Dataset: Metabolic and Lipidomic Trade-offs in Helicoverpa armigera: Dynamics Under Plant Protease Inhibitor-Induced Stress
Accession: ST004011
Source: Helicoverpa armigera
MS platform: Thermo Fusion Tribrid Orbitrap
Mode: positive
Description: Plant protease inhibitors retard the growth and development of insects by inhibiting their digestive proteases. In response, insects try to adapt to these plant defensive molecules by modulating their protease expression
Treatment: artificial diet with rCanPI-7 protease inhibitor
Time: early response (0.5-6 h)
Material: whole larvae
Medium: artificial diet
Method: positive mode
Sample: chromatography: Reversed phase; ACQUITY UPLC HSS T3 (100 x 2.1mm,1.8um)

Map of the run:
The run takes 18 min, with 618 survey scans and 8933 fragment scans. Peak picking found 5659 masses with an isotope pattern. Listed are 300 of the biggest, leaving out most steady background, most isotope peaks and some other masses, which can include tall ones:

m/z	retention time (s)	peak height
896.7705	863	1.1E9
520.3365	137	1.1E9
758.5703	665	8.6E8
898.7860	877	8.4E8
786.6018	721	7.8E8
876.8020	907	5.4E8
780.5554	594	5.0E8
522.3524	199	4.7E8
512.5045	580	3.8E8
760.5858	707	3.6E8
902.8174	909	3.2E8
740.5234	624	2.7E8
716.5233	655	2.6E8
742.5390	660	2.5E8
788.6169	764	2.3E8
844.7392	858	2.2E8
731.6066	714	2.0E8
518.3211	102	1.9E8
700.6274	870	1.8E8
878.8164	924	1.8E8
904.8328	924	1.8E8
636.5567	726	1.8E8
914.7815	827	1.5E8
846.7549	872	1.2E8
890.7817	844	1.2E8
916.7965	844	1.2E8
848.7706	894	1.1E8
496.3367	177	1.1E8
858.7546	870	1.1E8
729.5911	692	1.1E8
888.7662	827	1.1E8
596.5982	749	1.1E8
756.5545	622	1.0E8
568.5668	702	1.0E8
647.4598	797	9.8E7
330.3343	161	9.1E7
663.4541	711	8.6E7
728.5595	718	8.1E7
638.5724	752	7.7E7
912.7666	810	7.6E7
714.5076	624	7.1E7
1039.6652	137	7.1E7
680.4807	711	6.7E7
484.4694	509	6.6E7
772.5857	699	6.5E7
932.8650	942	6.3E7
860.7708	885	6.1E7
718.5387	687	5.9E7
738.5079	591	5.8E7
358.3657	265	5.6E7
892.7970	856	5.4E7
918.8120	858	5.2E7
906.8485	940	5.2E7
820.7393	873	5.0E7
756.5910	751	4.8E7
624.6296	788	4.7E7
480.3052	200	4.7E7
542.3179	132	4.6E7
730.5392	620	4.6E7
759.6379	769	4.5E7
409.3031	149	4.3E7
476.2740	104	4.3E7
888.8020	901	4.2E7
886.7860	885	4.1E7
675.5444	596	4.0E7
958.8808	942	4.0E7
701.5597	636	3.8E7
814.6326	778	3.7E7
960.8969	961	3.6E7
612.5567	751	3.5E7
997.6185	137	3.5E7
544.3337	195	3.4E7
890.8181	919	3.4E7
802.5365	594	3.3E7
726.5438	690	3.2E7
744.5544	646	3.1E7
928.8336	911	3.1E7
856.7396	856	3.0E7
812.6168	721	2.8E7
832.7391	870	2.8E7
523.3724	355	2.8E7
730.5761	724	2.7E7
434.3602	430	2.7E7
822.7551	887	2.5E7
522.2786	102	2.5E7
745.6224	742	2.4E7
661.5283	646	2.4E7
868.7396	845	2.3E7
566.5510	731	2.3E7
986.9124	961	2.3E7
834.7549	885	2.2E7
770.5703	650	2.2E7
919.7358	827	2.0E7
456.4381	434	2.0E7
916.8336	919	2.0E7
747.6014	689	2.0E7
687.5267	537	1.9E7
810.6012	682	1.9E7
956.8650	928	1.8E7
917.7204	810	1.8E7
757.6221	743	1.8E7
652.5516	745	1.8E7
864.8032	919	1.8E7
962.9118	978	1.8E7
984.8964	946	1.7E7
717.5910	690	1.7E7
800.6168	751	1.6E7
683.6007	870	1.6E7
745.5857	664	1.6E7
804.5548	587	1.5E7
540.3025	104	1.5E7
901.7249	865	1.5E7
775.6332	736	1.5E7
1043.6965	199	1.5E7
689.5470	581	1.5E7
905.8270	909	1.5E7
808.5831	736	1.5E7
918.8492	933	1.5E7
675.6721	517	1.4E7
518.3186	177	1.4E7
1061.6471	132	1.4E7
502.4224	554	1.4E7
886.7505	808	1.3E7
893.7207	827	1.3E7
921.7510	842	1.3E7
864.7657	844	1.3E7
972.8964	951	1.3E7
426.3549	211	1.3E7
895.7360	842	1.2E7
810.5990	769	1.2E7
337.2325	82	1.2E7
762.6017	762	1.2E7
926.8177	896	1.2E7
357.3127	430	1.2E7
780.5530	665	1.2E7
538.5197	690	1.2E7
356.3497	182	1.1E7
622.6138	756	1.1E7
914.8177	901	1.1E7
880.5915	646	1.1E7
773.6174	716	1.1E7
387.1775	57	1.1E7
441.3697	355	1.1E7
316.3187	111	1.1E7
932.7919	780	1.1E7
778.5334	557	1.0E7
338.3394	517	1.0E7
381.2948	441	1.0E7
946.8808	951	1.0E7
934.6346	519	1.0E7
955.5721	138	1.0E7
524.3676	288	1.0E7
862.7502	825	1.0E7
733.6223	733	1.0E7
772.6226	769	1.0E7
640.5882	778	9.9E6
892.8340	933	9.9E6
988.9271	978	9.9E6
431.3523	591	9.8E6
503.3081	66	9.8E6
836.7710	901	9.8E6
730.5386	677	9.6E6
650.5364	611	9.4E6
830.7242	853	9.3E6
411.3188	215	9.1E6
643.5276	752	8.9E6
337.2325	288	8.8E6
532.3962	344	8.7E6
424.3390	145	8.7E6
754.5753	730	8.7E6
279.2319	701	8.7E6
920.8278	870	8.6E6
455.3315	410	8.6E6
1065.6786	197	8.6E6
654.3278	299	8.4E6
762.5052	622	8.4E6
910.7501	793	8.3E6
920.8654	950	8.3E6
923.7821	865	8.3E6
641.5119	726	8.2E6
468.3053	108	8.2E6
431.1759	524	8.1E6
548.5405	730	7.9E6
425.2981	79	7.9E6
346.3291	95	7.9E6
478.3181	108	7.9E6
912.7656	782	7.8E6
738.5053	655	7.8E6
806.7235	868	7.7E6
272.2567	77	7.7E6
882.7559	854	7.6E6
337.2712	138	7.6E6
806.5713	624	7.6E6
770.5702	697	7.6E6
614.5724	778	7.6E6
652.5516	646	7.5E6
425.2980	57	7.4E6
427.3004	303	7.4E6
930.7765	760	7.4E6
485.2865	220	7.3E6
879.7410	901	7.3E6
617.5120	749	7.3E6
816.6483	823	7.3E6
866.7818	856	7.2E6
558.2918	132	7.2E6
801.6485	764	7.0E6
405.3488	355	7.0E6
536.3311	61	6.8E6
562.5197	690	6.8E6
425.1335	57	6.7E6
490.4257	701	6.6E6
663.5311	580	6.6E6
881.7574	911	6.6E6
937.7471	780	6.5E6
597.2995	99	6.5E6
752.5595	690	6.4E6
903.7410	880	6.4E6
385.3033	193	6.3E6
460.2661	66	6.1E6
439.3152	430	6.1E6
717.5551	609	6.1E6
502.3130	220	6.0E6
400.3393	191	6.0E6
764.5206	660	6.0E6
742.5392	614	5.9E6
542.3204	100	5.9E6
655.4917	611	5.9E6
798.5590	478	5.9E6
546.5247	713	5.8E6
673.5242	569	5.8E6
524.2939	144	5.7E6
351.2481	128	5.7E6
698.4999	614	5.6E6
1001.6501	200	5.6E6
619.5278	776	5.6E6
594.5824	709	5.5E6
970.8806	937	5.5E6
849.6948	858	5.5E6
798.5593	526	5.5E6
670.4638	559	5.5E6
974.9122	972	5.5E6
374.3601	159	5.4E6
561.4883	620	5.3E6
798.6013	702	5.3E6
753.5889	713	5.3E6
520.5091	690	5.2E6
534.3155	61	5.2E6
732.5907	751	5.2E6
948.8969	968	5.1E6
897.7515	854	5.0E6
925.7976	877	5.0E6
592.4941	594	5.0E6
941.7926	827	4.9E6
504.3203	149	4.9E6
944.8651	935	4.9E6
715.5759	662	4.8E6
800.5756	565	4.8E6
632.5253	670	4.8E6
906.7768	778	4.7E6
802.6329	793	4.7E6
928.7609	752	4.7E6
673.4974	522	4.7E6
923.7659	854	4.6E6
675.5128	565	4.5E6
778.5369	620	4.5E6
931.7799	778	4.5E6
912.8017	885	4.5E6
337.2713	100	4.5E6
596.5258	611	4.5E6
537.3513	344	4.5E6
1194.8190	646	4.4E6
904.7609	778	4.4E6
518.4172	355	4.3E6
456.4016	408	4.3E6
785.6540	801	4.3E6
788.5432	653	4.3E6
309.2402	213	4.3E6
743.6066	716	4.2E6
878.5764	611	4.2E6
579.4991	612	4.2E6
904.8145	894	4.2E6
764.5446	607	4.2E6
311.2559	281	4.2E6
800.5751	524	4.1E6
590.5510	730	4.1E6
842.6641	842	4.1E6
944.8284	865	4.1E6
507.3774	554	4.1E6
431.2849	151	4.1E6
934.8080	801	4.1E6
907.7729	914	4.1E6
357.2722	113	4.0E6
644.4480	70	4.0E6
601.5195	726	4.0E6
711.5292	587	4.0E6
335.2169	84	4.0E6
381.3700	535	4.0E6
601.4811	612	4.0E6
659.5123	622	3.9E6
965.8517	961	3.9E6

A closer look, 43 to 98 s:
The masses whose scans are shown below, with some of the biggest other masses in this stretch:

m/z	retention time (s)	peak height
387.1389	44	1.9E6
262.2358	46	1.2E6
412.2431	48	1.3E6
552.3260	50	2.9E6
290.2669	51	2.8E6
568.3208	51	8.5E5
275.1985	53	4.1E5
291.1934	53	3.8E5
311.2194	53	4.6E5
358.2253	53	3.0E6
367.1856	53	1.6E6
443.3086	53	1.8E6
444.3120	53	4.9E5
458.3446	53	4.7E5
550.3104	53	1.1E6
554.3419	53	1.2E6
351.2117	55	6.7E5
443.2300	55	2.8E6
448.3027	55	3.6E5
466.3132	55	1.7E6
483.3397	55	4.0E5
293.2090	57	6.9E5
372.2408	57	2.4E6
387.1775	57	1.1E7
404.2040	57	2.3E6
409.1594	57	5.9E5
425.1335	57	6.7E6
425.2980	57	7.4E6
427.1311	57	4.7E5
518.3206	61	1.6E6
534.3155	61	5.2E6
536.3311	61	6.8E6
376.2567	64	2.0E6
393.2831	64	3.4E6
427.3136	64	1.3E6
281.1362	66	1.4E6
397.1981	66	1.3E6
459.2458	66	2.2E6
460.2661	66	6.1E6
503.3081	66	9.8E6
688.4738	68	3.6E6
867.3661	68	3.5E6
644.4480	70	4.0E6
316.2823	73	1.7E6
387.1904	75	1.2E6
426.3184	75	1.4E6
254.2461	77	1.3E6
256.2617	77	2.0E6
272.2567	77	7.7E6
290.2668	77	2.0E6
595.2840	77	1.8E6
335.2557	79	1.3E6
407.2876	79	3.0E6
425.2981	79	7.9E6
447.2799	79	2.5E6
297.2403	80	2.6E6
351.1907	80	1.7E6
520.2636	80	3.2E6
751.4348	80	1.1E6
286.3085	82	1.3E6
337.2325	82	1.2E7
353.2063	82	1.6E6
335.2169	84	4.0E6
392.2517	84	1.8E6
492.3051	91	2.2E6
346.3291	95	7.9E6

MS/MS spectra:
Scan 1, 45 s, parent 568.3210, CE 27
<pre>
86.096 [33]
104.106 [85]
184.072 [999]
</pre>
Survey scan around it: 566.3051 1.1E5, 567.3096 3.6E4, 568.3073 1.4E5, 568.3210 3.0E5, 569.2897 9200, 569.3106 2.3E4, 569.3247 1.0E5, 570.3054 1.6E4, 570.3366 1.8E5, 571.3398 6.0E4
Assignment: A weak lead: PC 18:1;O2, C26H50NO10P, [M+H]+.
Fragment ions:
104.106 C5H14NO+
184.072 C5H15NO4P+

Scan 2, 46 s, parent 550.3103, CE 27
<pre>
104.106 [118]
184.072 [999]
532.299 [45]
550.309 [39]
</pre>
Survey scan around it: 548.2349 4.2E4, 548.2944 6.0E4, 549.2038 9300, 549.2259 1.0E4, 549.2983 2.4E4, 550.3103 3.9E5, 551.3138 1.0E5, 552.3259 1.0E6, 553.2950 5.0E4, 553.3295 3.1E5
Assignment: Comes out with scan 1, and the two masses fit one molecule, C26H50NO10P, as [M+H]+ there and [M+H-H2O]+ here. So this ion is probably C26H49NO9P+.
Fragment ions:
104.106 C5H14NO+
184.072 C5H15NO4P+
532.299 C26H47NO8P+ (loss of H2O)
550.309 C26H49NO9P+ precursor

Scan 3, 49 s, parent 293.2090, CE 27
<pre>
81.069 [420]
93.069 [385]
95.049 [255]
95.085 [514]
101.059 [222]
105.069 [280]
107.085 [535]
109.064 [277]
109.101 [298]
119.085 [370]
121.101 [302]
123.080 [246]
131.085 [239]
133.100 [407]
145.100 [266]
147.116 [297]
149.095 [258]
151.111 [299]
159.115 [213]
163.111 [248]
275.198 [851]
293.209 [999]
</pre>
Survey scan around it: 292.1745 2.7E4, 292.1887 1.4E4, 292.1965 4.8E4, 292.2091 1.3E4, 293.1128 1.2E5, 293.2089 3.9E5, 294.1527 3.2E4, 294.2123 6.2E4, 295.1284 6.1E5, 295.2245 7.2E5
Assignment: Ion formula C18H29O3+; adduct and structure open.
Fragment ions:
81.069 C6H9+
93.069 C7H9+
95.049 C6H7O+
95.085 C7H11+
101.059 C5H9O2+
105.069 C8H9+
107.085 C8H11+
109.064 C7H9O+
109.101 C8H13+
119.085 C9H11+
121.101 C9H13+
123.080 C8H11O+
131.085 C10H11+
133.100 C10H13+
145.100 C11H13+
147.116 C11H15+
149.095 C10H13O+
151.111 C10H15O+
159.115 C12H15+
163.111 C11H15O+
275.198 C18H27O2+ (loss of H2O)
293.209 C18H29O3+ precursor

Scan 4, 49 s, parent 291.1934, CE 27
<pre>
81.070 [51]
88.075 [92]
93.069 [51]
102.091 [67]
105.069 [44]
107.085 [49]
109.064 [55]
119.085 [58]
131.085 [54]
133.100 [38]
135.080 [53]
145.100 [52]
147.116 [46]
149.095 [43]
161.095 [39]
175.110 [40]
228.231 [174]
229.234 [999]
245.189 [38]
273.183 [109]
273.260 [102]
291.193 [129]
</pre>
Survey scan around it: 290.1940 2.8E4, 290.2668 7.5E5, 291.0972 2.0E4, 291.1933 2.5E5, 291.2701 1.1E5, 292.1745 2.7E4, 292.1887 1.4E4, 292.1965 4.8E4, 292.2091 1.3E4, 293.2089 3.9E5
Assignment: Ion formula probably C18H27O3+.

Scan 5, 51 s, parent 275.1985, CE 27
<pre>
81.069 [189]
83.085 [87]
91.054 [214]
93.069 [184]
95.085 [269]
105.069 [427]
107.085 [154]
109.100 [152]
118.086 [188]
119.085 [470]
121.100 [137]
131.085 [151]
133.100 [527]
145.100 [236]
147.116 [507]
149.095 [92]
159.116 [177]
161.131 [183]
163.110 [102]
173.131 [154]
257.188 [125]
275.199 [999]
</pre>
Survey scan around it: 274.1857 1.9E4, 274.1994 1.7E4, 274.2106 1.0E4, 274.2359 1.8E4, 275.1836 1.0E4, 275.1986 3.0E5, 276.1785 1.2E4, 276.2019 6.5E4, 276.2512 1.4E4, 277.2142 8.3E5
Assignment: Elutes with scan 3, whose fragments include this mass, so it may be a piece broken off in the ion source. Without that clue: Ion formula C18H27O2+; adduct and structure open. May be an in-source fragment.
Fragment ions:
81.069 C6H9+
83.085 C6H11+
91.054 C7H7+
93.069 C7H9+
95.085 C7H11+
105.069 C8H9+
107.085 C8H11+
109.100 C8H13+
119.085 C9H11+
121.100 C9H13+
131.085 C10H11+
133.100 C10H13+
145.100 C11H13+
147.116 C11H15+
149.095 C10H13O+
159.116 C12H15+
161.131 C12H17+
163.110 C11H15O+
173.131 C13H17+
257.188 C18H25O+ (loss of H2O)
275.199 C18H27O2+ precursor

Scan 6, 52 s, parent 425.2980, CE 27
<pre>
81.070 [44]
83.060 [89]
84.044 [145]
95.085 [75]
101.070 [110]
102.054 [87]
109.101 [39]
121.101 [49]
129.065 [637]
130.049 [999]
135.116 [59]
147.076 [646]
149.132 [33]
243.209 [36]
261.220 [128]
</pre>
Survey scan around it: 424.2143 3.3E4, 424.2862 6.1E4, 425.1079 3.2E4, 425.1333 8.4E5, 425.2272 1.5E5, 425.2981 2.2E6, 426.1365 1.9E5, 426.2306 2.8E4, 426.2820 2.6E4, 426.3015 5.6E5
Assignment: Likely formula C23H40N2O5 ([M+H]+, ion C23H41N2O5+).
Fragment ions:
81.070 C6H9+
83.060 C4H7N2+
84.044 C4H6NO+
95.085 C7H11+
101.070 C4H9N2O+
102.054 C4H8NO2+
121.101 C9H13+
129.065 C5H9N2O2+
130.049 C5H8NO3+
135.116 C10H15+
147.076 C5H11N2O3+
261.220 C18H29O+

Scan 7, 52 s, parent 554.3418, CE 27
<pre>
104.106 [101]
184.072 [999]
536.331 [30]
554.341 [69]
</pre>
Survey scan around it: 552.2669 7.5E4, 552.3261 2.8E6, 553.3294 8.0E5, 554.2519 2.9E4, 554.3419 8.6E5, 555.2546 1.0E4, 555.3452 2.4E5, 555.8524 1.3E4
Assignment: Likely formula C26H52NO9P ([M+H]+, ion C26H53NO9P+).
Fragment ions:
104.106 C5H14NO+
184.072 C5H15NO4P+
554.341 C26H53NO9P+ precursor
Ranked candidates for C26H52NO9P [M+H]+:
CC(=O)OC(COCCCCCCCCCCCCCCCC(=O)O)COP(=O)([O-])OCC[N+](C)(C)C 0.09
not listed 0.91

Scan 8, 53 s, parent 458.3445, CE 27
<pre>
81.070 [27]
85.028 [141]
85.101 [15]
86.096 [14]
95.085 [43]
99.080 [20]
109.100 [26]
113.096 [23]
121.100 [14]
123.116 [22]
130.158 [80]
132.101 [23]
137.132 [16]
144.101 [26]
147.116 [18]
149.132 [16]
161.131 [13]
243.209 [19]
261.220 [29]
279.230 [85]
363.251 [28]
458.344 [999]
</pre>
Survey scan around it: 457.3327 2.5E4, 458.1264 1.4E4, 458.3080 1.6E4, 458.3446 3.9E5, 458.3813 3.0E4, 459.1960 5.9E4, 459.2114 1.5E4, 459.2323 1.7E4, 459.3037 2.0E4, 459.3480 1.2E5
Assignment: Ion formula probably C25H48NO6+. The call may need more than this one scan.
Fragment ions:
81.070 C6H9+
85.028 C4H5O2+
85.101 C6H13+
86.096 C5H12N+
95.085 C7H11+
99.080 C6H11O+
109.100 C8H13+
113.096 C7H13O+
121.100 C9H13+
123.116 C9H15+
130.158 C8H20N+
132.101 C6H14NO2+
137.132 C10H17+
144.101 C7H14NO2+
147.116 C11H15+
149.132 C11H17+
161.131 C12H17+
243.209 C18H27+
279.230 C18H31O2+
363.251 C22H35O4+
458.344 C25H48NO6+ precursor

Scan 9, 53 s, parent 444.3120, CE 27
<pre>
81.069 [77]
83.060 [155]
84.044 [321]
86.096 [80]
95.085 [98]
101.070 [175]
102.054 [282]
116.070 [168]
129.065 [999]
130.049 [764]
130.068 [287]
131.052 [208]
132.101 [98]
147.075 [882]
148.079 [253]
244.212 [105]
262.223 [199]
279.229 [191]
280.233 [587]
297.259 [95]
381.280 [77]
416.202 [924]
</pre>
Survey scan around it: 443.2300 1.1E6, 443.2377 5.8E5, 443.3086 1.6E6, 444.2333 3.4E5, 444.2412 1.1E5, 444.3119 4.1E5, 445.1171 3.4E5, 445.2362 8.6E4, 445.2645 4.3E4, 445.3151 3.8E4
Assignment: Fragments with one fitting formula: 130.049 C5H8NO3+, 116.070 C5H10NO2+, 102.054 C4H8NO2+, 101.070 C4H9N2O+, 95.085 C7H11+, 86.096 C5H12N+, 84.044 C4H6NO+, 83.060 C4H7N2+, 81.069 C6H9+. Possible markers: 84.044 (glutamate or glutamine fragment). The spectrum may be mixed.

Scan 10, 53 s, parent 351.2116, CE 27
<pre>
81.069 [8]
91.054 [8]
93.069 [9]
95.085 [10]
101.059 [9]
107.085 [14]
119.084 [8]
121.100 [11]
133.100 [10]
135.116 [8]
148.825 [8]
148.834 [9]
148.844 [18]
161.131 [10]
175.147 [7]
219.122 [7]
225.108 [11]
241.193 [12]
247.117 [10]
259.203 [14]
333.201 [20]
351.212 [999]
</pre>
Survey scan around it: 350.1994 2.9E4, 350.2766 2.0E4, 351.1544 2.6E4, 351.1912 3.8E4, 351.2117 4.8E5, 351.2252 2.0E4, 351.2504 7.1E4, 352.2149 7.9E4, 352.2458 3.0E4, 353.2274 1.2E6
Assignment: Ion formula probably C18H32NaO5+. Another ion of the same compound would help confirm this.
Fragment ions:
81.069 C6H9+
91.054 C7H7+
93.069 C7H9+
95.085 C7H11+
101.059 C5H9O2+
107.085 C8H11+
119.084 C9H11+
121.100 C9H13+
133.100 C10H13+
135.116 C10H15+
161.131 C12H17+
175.147 C13H19+
219.122 C10H19O5+
225.108 C10H18NaO4+
333.201 C18H30NaO4+ (loss of H2O)
351.212 C18H32NaO5+ precursor

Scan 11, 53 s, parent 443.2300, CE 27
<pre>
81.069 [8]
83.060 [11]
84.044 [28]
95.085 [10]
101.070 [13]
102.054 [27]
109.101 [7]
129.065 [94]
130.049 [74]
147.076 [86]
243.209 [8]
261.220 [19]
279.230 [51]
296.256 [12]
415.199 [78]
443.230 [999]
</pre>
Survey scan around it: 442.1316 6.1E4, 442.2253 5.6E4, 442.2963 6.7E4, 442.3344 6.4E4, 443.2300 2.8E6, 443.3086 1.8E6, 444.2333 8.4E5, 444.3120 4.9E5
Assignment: Fragments with one fitting formula: 130.049 C5H8NO3+, 109.101 C8H13+, 102.054 C4H8NO2+, 101.070 C4H9N2O+, 95.085 C7H11+, 84.044 C4H6NO+, 83.060 C4H7N2+, 81.069 C6H9+. Possible markers: 84.044 (glutamate or glutamine fragment).

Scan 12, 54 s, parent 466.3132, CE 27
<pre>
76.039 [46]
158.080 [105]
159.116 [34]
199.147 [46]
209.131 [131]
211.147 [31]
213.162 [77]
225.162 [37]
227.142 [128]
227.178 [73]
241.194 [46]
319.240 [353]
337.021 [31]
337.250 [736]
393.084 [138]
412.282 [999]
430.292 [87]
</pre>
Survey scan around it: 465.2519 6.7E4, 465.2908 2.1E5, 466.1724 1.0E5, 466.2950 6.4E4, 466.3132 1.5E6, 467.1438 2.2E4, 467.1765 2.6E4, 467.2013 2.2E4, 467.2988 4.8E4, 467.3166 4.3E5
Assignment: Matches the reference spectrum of glycocholic acid. Formula C26H43NO6, ion [M+H]+, structure CC(CCC(=O)NCC(=O)O)C1CCC2C3C(O)CC4CC(O)CCC4(C)C3CC(O)C12C.
Fragment ions:
76.039 C2H6NO2+
158.080 C7H12NO3+
159.116 C12H15+
199.147 C15H19+
209.131 C16H17+
213.162 C16H21+
227.142 C16H19O+
227.178 C17H23+
241.194 C18H25+
319.240 C24H31+
337.250 C24H33O+
412.282 C26H38NO3+ (loss of 3 H2O)
430.292 C26H40NO4+ (loss of 2 H2O)

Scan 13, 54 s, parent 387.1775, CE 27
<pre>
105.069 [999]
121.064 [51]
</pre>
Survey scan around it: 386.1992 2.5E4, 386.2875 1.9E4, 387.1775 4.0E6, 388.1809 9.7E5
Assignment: Tentatively Cc1ccc(C2OC3COC(c4ccc(C)cc4)OC3C(C(O)CO)O2)cc1 (C22H26O6, [M+H]+).
Fragment ions:
105.069 C8H9+
121.064 C8H9O+
Ranked candidates for C22H26O6 [M+H]+:
Cc1ccc(C2OC3COC(c4ccc(C)cc4)OC3C(C(O)CO)O2)cc1 0.66
Cc1ccccc1C1OC2COC(c3ccccc3C)OC2C(C(O)CO)O1 0.03
not listed 0.31

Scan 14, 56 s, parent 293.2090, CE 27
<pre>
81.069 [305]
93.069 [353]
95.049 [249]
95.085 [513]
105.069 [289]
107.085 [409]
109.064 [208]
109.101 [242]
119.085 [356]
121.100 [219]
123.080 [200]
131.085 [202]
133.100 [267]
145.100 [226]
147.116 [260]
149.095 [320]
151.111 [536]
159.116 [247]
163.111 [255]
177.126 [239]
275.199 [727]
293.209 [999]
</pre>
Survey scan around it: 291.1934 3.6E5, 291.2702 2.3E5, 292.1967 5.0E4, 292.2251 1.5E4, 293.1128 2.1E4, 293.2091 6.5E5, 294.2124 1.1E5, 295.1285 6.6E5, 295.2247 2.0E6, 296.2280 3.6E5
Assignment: Ion formula C18H29O3+; adduct and structure open.
Fragment ions:
81.069 C6H9+
93.069 C7H9+
95.049 C6H7O+
95.085 C7H11+
105.069 C8H9+
107.085 C8H11+
109.064 C7H9O+
109.101 C8H13+
119.085 C9H11+
121.100 C9H13+
123.080 C8H11O+
131.085 C10H11+
133.100 C10H13+
145.100 C11H13+
147.116 C11H15+
149.095 C10H13O+
151.111 C10H15O+
159.116 C12H15+
163.111 C11H15O+
177.126 C12H17O+
275.199 C18H27O2+ (loss of H2O)
293.209 C18H29O3+ precursor

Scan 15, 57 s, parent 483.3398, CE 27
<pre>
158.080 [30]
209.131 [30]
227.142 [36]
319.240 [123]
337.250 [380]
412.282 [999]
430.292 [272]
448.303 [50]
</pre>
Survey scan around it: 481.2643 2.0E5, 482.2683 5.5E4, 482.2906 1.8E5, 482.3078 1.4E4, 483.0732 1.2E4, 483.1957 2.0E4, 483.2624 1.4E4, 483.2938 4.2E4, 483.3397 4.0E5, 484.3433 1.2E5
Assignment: Comes out with scan 12, and together they fit one molecule, C26H43NO6, as [M+H]+ there and [M+NH4]+ here. Tentative: glycocholic acid (C26H43NO6, [M+NH4]+), CC(CCC(=O)NCC(=O)O)C1CCC2C3C(O)CC4CC(O)CCC4(C)C3CC(O)C12C, or a close isomer.
Fragment ions:
158.080 C7H12NO3+
209.131 C16H17+
227.142 C16H19O+
319.240 C24H31+
337.250 C24H33O+
412.282 C26H38NO3+

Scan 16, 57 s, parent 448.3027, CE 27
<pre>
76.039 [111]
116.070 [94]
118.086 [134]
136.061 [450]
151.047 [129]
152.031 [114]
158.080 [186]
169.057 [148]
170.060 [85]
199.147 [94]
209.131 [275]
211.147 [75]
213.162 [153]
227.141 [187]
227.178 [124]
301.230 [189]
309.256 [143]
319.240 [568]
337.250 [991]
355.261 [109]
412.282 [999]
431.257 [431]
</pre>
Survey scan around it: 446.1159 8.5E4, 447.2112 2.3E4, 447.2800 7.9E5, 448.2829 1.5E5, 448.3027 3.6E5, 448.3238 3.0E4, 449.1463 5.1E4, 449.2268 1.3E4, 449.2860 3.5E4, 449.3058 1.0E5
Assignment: Level 4: C26H42NO5+.
Fragment ions:
76.039 C2H6NO2+
116.070 C5H10NO2+
118.086 C5H12NO2+
136.061 C4H10NO4+
158.080 C7H12NO3+
170.060 C11H8NO+
199.147 C15H19+
209.131 C16H17+
211.147 C16H19+
213.162 C16H21+
227.141 C16H19O+
227.178 C17H23+
309.256 C23H33+
319.240 C24H31+
337.250 C24H33O+
355.261 C24H35O2+ (loss of C2H7NO3)
412.282 C26H38NO3+ (loss of 2 H2O)

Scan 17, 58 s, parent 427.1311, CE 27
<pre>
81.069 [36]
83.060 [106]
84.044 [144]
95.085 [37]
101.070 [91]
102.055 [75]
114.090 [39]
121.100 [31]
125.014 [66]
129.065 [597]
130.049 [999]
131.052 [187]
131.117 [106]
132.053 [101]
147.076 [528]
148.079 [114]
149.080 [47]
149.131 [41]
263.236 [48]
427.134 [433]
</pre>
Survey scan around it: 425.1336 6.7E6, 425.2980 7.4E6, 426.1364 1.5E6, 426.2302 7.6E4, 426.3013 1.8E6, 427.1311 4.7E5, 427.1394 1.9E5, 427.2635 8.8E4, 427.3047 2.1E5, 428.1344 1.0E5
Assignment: Fragments with one fitting formula: 130.049 C5H8NO3+, 102.055 C4H8NO2+, 101.070 C4H9N2O+, 84.044 C4H6NO+, 83.060 C4H7N2+. The spectrum may be mixed.

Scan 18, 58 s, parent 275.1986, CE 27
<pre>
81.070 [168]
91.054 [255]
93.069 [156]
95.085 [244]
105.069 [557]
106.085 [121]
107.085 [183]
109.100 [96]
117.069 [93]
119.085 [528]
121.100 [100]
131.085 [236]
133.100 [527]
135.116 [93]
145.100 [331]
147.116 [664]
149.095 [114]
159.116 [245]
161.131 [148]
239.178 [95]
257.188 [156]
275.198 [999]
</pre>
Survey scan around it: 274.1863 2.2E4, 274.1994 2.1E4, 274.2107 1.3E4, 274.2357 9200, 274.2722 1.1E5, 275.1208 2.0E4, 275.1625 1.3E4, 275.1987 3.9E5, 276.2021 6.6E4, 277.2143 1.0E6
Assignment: Elutes with scan 3, which has this ion among its fragments, so it may be a piece broken off in the ion source. From this scan alone: Ion formula C18H27O2+; adduct and structure open. May be an in-source fragment.
Fragment ions:
81.070 C6H9+
91.054 C7H7+
93.069 C7H9+
95.085 C7H11+
105.069 C8H9+
107.085 C8H11+
109.100 C8H13+
117.069 C9H9+
119.085 C9H11+
121.100 C9H13+
131.085 C10H11+
133.100 C10H13+
135.116 C10H15+
145.100 C11H13+
147.116 C11H15+
149.095 C10H13O+
159.116 C12H15+
161.131 C12H17+
239.178 C18H23+ (loss of 2 H2O)
257.188 C18H25O+ (loss of H2O)
275.198 C18H27O2+ precursor

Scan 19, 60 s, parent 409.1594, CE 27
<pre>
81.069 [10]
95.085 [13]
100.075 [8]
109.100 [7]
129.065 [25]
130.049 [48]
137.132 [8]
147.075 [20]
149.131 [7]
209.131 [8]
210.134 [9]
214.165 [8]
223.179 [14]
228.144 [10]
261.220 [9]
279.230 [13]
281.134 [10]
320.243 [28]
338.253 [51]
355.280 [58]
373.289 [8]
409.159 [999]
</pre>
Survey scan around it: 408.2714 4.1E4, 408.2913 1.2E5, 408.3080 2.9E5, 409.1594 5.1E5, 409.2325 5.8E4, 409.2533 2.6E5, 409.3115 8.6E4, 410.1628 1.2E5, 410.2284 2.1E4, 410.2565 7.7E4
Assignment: Comes out with scan 13, and together they fit one molecule, C22H26O6, as [M+H]+ there and [M+Na]+ here. Going by this scan only: Fragments with one fitting formula: 149.131 C11H17+, 137.132 C10H17+, 130.049 C5H8NO3+, 109.100 C8H13+, 95.085 C7H11+, 81.069 C6H9+.

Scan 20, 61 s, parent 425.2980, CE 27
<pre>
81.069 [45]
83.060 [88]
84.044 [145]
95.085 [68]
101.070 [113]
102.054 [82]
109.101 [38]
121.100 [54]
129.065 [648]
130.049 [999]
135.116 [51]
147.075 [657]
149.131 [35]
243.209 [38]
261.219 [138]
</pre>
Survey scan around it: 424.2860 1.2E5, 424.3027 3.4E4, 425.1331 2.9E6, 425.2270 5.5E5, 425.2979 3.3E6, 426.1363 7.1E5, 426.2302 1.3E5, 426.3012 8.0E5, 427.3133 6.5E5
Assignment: Likely formula C23H40N2O5 ([M+H]+, ion C23H41N2O5+).
Fragment ions:
81.069 C6H9+
83.060 C4H7N2+
84.044 C4H6NO+
95.085 C7H11+
101.070 C4H9N2O+
102.054 C4H8NO2+
121.100 C9H13+
129.065 C5H9N2O2+
130.049 C5H8NO3+
135.116 C10H15+
147.075 C5H11N2O3+
261.219 C18H29O+

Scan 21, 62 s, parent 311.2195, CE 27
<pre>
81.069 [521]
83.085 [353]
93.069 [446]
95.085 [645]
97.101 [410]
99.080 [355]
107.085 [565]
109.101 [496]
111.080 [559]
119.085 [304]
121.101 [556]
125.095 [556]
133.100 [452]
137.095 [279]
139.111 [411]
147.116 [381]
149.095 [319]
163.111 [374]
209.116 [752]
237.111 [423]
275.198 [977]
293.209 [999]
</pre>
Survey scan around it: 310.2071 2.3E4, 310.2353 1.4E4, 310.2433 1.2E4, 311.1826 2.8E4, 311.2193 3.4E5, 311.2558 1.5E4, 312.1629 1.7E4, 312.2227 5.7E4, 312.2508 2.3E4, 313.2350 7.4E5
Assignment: Ion formula C18H31O4+; adduct and structure open. Class: Fatty Acyls.
Fragment ions:
81.069 C6H9+
83.085 C6H11+
93.069 C7H9+
95.085 C7H11+
97.101 C7H13+
99.080 C6H11O+
107.085 C8H11+
109.101 C8H13+
111.080 C7H11O+
119.085 C9H11+
121.101 C9H13+
125.095 C8H13O+
133.100 C10H13+
137.095 C9H13O+
139.111 C9H15O+
147.116 C11H15+
149.095 C10H13O+
163.111 C11H15O+
209.116 C12H17O3+
275.198 C18H27O2+ (loss of 2 H2O)
293.209 C18H29O3+ (loss of H2O)

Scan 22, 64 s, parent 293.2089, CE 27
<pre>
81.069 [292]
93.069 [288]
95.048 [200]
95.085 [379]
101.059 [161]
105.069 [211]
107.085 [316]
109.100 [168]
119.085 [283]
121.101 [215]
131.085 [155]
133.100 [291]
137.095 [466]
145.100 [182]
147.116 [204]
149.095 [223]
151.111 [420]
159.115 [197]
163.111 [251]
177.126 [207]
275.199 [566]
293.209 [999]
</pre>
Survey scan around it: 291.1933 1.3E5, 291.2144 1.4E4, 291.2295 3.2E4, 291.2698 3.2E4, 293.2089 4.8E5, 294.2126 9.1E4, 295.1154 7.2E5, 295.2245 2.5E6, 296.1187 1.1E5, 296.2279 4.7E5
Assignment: Comes out with scan 21, and together they fit one molecule, C18H30O4, as [M+H]+ there and [M+H-H2O]+ here. The ion is then C18H29O3+.
Fragment ions:
81.069 C6H9+
93.069 C7H9+
95.048 C6H7O+
95.085 C7H11+
101.059 C5H9O2+
105.069 C8H9+
107.085 C8H11+
109.100 C8H13+
119.085 C9H11+
121.101 C9H13+
131.085 C10H11+
133.100 C10H13+
137.095 C9H13O+
145.100 C11H13+
147.116 C11H15+
149.095 C10H13O+
151.111 C10H15O+
159.115 C12H15+
163.111 C11H15O+
177.126 C12H17O+
275.199 C18H27O2+ (loss of H2O)
293.209 C18H29O3+ precursor

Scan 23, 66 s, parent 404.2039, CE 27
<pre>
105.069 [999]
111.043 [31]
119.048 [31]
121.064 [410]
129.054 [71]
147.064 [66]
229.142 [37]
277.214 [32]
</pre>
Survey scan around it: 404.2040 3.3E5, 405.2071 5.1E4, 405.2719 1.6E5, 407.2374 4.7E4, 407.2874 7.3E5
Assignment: Elutes with scan 13, and the two masses fit one molecule, C22H26O6, as [M+H]+ there and [M+NH4]+ here. The ion is then C22H30NO6+.
Fragment ions:
105.069 C8H9+
121.064 C8H9O+
129.054 C6H9O3+
147.064 C6H11O4+
Ranked candidates for C22H26O6 [M+NH4]+:
Cc1ccc(C2OC3COC(c4ccc(C)cc4)OC3C(C(O)CO)O2)cc1 0.33
Cc1ccccc1C1OC2COC(c3ccccc3C)OC2C(C(O)CO)O1 0.08
Cc1ccc(C2OCC(C(O)C(O)C3COC(c4ccc(C)cc4)O3)O2)cc1 0.08
Cc1ccc(C2OCC(C3OC(c4ccc(C)cc4)OC3C(O)CO)O2)cc1 0.05
not listed 0.46

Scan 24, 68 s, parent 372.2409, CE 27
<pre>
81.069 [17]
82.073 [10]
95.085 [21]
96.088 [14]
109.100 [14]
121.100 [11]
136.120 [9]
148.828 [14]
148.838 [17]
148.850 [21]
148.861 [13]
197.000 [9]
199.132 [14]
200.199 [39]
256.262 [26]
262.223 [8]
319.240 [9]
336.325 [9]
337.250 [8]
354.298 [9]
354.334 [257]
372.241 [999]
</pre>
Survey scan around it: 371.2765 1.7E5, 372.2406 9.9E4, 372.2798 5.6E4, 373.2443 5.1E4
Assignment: Fragments with one fitting formula: 109.100 C8H13+, 95.085 C7H11+, 81.069 C6H9+.

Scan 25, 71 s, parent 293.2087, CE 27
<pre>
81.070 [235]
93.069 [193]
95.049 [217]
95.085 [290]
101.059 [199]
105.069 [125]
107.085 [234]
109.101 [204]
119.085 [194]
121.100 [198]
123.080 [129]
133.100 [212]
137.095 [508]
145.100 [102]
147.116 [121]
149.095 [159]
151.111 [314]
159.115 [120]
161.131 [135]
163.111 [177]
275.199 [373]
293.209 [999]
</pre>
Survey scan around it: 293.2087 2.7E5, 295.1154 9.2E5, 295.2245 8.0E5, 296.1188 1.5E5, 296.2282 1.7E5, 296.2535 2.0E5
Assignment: Appears at about the same time as scan 21, and the two masses fit one molecule, C18H30O4, as [M+H]+ there and [M+H-H2O]+ here. The ion is then C18H29O3+.
Fragment ions:
81.070 C6H9+
93.069 C7H9+
95.049 C6H7O+
95.085 C7H11+
101.059 C5H9O2+
105.069 C8H9+
107.085 C8H11+
109.101 C8H13+
119.085 C9H11+
121.100 C9H13+
123.080 C8H11O+
133.100 C10H13+
137.095 C9H13O+
145.100 C11H13+
147.116 C11H15+
149.095 C10H13O+
151.111 C10H15O+
159.115 C12H15+
161.131 C12H17+
163.111 C11H15O+
275.199 C18H27O2+ (loss of H2O)
293.209 C18H29O3+ precursor

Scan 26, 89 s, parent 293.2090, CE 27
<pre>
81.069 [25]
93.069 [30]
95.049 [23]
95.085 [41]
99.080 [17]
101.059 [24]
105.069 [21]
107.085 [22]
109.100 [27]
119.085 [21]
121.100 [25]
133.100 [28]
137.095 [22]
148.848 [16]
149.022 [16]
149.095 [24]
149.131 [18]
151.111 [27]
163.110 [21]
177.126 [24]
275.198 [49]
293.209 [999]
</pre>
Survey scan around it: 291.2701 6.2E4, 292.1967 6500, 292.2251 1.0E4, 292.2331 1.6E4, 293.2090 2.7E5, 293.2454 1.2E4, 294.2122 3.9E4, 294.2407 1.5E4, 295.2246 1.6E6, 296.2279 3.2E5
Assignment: This mass peaks at the same time as that of scan 21, and together they fit one molecule, C18H30O4, as [M+H]+ there and [M+H-H2O]+ here. That would make the ion C18H29O3+.
Fragment ions:
81.069 C6H9+
93.069 C7H9+
95.049 C6H7O+
95.085 C7H11+
99.080 C6H11O+
101.059 C5H9O2+
105.069 C8H9+
107.085 C8H11+
109.100 C8H13+
119.085 C9H11+
121.100 C9H13+
133.100 C10H13+
137.095 C9H13O+
149.095 C10H13O+
149.131 C11H17+
151.111 C10H15O+
163.110 C11H15O+
177.126 C12H17O+
275.198 C18H27O2+ (loss of H2O)
293.209 C18H29O3+ precursor

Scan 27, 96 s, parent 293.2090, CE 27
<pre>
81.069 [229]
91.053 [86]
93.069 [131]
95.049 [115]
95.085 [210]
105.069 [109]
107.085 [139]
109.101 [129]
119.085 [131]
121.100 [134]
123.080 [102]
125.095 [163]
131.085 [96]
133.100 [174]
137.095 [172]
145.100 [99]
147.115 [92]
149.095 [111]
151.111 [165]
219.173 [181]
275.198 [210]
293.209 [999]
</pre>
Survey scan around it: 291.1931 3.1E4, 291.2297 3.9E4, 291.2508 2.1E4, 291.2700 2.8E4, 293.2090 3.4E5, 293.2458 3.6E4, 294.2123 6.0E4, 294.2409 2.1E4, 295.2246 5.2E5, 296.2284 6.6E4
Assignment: This mass peaks at the same time as that of scan 21, and together they fit one molecule, C18H30O4, as [M+H]+ there and [M+H-H2O]+ here. So this ion is probably C18H29O3+.
Fragment ions:
81.069 C6H9+
91.053 C7H7+
93.069 C7H9+
95.049 C6H7O+
95.085 C7H11+
105.069 C8H9+
107.085 C8H11+
109.101 C8H13+
119.085 C9H11+
121.100 C9H13+
123.080 C8H11O+
125.095 C8H13O+
131.085 C10H11+
133.100 C10H13+
137.095 C9H13O+
145.100 C11H13+
147.115 C11H15+
149.095 C10H13O+
151.111 C10H15O+
219.173 C15H23O+ (loss of C3H6O2)
275.198 C18H27O2+ (loss of H2O)
293.209 C18H29O3+ precursor

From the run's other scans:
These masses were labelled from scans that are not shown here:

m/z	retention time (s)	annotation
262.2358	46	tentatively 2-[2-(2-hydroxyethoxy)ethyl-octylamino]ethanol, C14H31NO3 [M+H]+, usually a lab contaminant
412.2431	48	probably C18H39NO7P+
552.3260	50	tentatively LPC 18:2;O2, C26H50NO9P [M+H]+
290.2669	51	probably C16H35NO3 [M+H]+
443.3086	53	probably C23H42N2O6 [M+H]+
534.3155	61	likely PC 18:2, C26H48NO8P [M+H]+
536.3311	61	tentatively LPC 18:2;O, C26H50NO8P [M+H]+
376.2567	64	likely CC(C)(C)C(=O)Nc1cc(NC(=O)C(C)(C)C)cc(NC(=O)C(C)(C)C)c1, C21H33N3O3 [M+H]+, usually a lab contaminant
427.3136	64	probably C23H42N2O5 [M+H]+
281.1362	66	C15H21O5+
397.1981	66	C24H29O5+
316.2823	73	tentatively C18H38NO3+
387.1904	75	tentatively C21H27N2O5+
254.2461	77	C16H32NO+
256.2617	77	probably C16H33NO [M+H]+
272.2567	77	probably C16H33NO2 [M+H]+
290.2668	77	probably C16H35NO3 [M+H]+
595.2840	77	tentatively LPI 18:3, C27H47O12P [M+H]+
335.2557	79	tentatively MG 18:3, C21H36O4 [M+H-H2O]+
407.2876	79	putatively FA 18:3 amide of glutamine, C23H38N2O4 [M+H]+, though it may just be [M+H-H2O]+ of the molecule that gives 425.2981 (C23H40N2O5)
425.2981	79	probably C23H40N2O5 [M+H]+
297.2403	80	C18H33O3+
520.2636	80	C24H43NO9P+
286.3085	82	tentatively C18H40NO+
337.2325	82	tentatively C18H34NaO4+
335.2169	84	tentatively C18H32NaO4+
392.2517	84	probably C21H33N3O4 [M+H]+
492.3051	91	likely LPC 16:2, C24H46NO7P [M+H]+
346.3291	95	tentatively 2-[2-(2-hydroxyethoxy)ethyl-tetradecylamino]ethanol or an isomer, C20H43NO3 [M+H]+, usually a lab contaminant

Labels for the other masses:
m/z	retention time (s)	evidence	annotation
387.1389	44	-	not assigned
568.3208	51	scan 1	tentatively PC 18:1;O2, C26H50NO10P [M+H]+
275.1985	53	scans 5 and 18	C18H27O2+
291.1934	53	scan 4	tentatively C18H27O3+
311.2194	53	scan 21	C18H31O4+
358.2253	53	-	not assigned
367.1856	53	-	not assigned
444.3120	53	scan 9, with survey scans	probably an isotope peak of 443.3086
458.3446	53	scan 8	tentatively C25H48NO6+
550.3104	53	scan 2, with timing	probably [M+H-H2O]+ of the molecule that gives 568.3208 (tentatively PC 18:1;O2)
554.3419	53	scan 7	probably C26H52NO9P [M+H]+
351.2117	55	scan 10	tentatively C18H32NaO5+
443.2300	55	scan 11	not assigned
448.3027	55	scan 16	C26H42NO5+
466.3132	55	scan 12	putatively glycocholic acid, C26H43NO6 [M+H]+
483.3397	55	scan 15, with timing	probably [M+NH4]+ of the molecule that gives 466.3132 (putatively glycocholic acid)
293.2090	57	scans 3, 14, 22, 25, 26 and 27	C18H29O3+
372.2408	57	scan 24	not assigned
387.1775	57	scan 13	tentatively Cc1ccc(C2OC3COC(c4ccc(C)cc4)OC3C(C(O)CO)O2)cc1, C22H26O6 [M+H]+
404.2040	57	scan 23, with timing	probably [M+NH4]+ of the molecule that gives 387.1775 (C22H26O6)
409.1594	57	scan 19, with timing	probably [M+Na]+ of the molecule that gives 387.1775 (C22H26O6)
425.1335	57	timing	probably [M+K]+ of the molecule that gives 387.1775 (C22H26O6)
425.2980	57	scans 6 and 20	probably C23H40N2O5 [M+H]+
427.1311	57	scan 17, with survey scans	probably an isotope peak of 425.1335
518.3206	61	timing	probably [M+H-H2O]+ of the molecule that gives 536.3311 (tentatively LPC 18:2;O)
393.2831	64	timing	probably [M+NH4]+ of the molecule that gives 376.2567 (C21H33N3O3), usually a lab contaminant
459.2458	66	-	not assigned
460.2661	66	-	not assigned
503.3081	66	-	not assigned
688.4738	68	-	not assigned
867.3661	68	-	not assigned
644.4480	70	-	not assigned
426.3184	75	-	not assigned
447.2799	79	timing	probably [M+Na]+ of the molecule that gives 425.2981 (C23H40N2O5)
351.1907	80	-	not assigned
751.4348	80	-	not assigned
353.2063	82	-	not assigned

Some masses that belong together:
- At 51 s, 2 masses probably come from one molecule, tentatively PC 18:1;O2 (C26H50NO10P): 568.3208 [M+H]+ and 550.3104 [M+H-H2O]+.
- At 55 s, 2 masses probably come from one molecule, putatively glycocholic acid (C26H43NO6): 466.3132 [M+H]+ and 483.3397 [M+NH4]+.
- At 57 s, 4 masses probably come from one molecule, tentatively Cc1ccc(C2OC3COC(c4ccc(C)cc4)OC3C(C(O)CO)O2)cc1 (C22H26O6): 387.1775 [M+H]+, 409.1594 [M+Na]+, 404.2040 [M+NH4]+ and 425.1335 [M+K]+.
- At 61 s, 2 masses probably come from one molecule, tentatively LPC 18:2;O (C26H50NO8P): 536.3311 [M+H]+ and 518.3206 [M+H-H2O]+.
- At 64 s, 2 masses probably come from one molecule, likely CC(C)(C)C(=O)Nc1cc(NC(=O)C(C)(C)C)cc(NC(=O)C(C)(C)C)c1 (C21H33N3O3), usually a lab contaminant: 376.2567 [M+H]+ and 393.2831 [M+NH4]+.
- At 79 s, 2 masses probably come from one molecule, C23H40N2O5: 425.2981 [M+H]+ and 447.2799 [M+Na]+.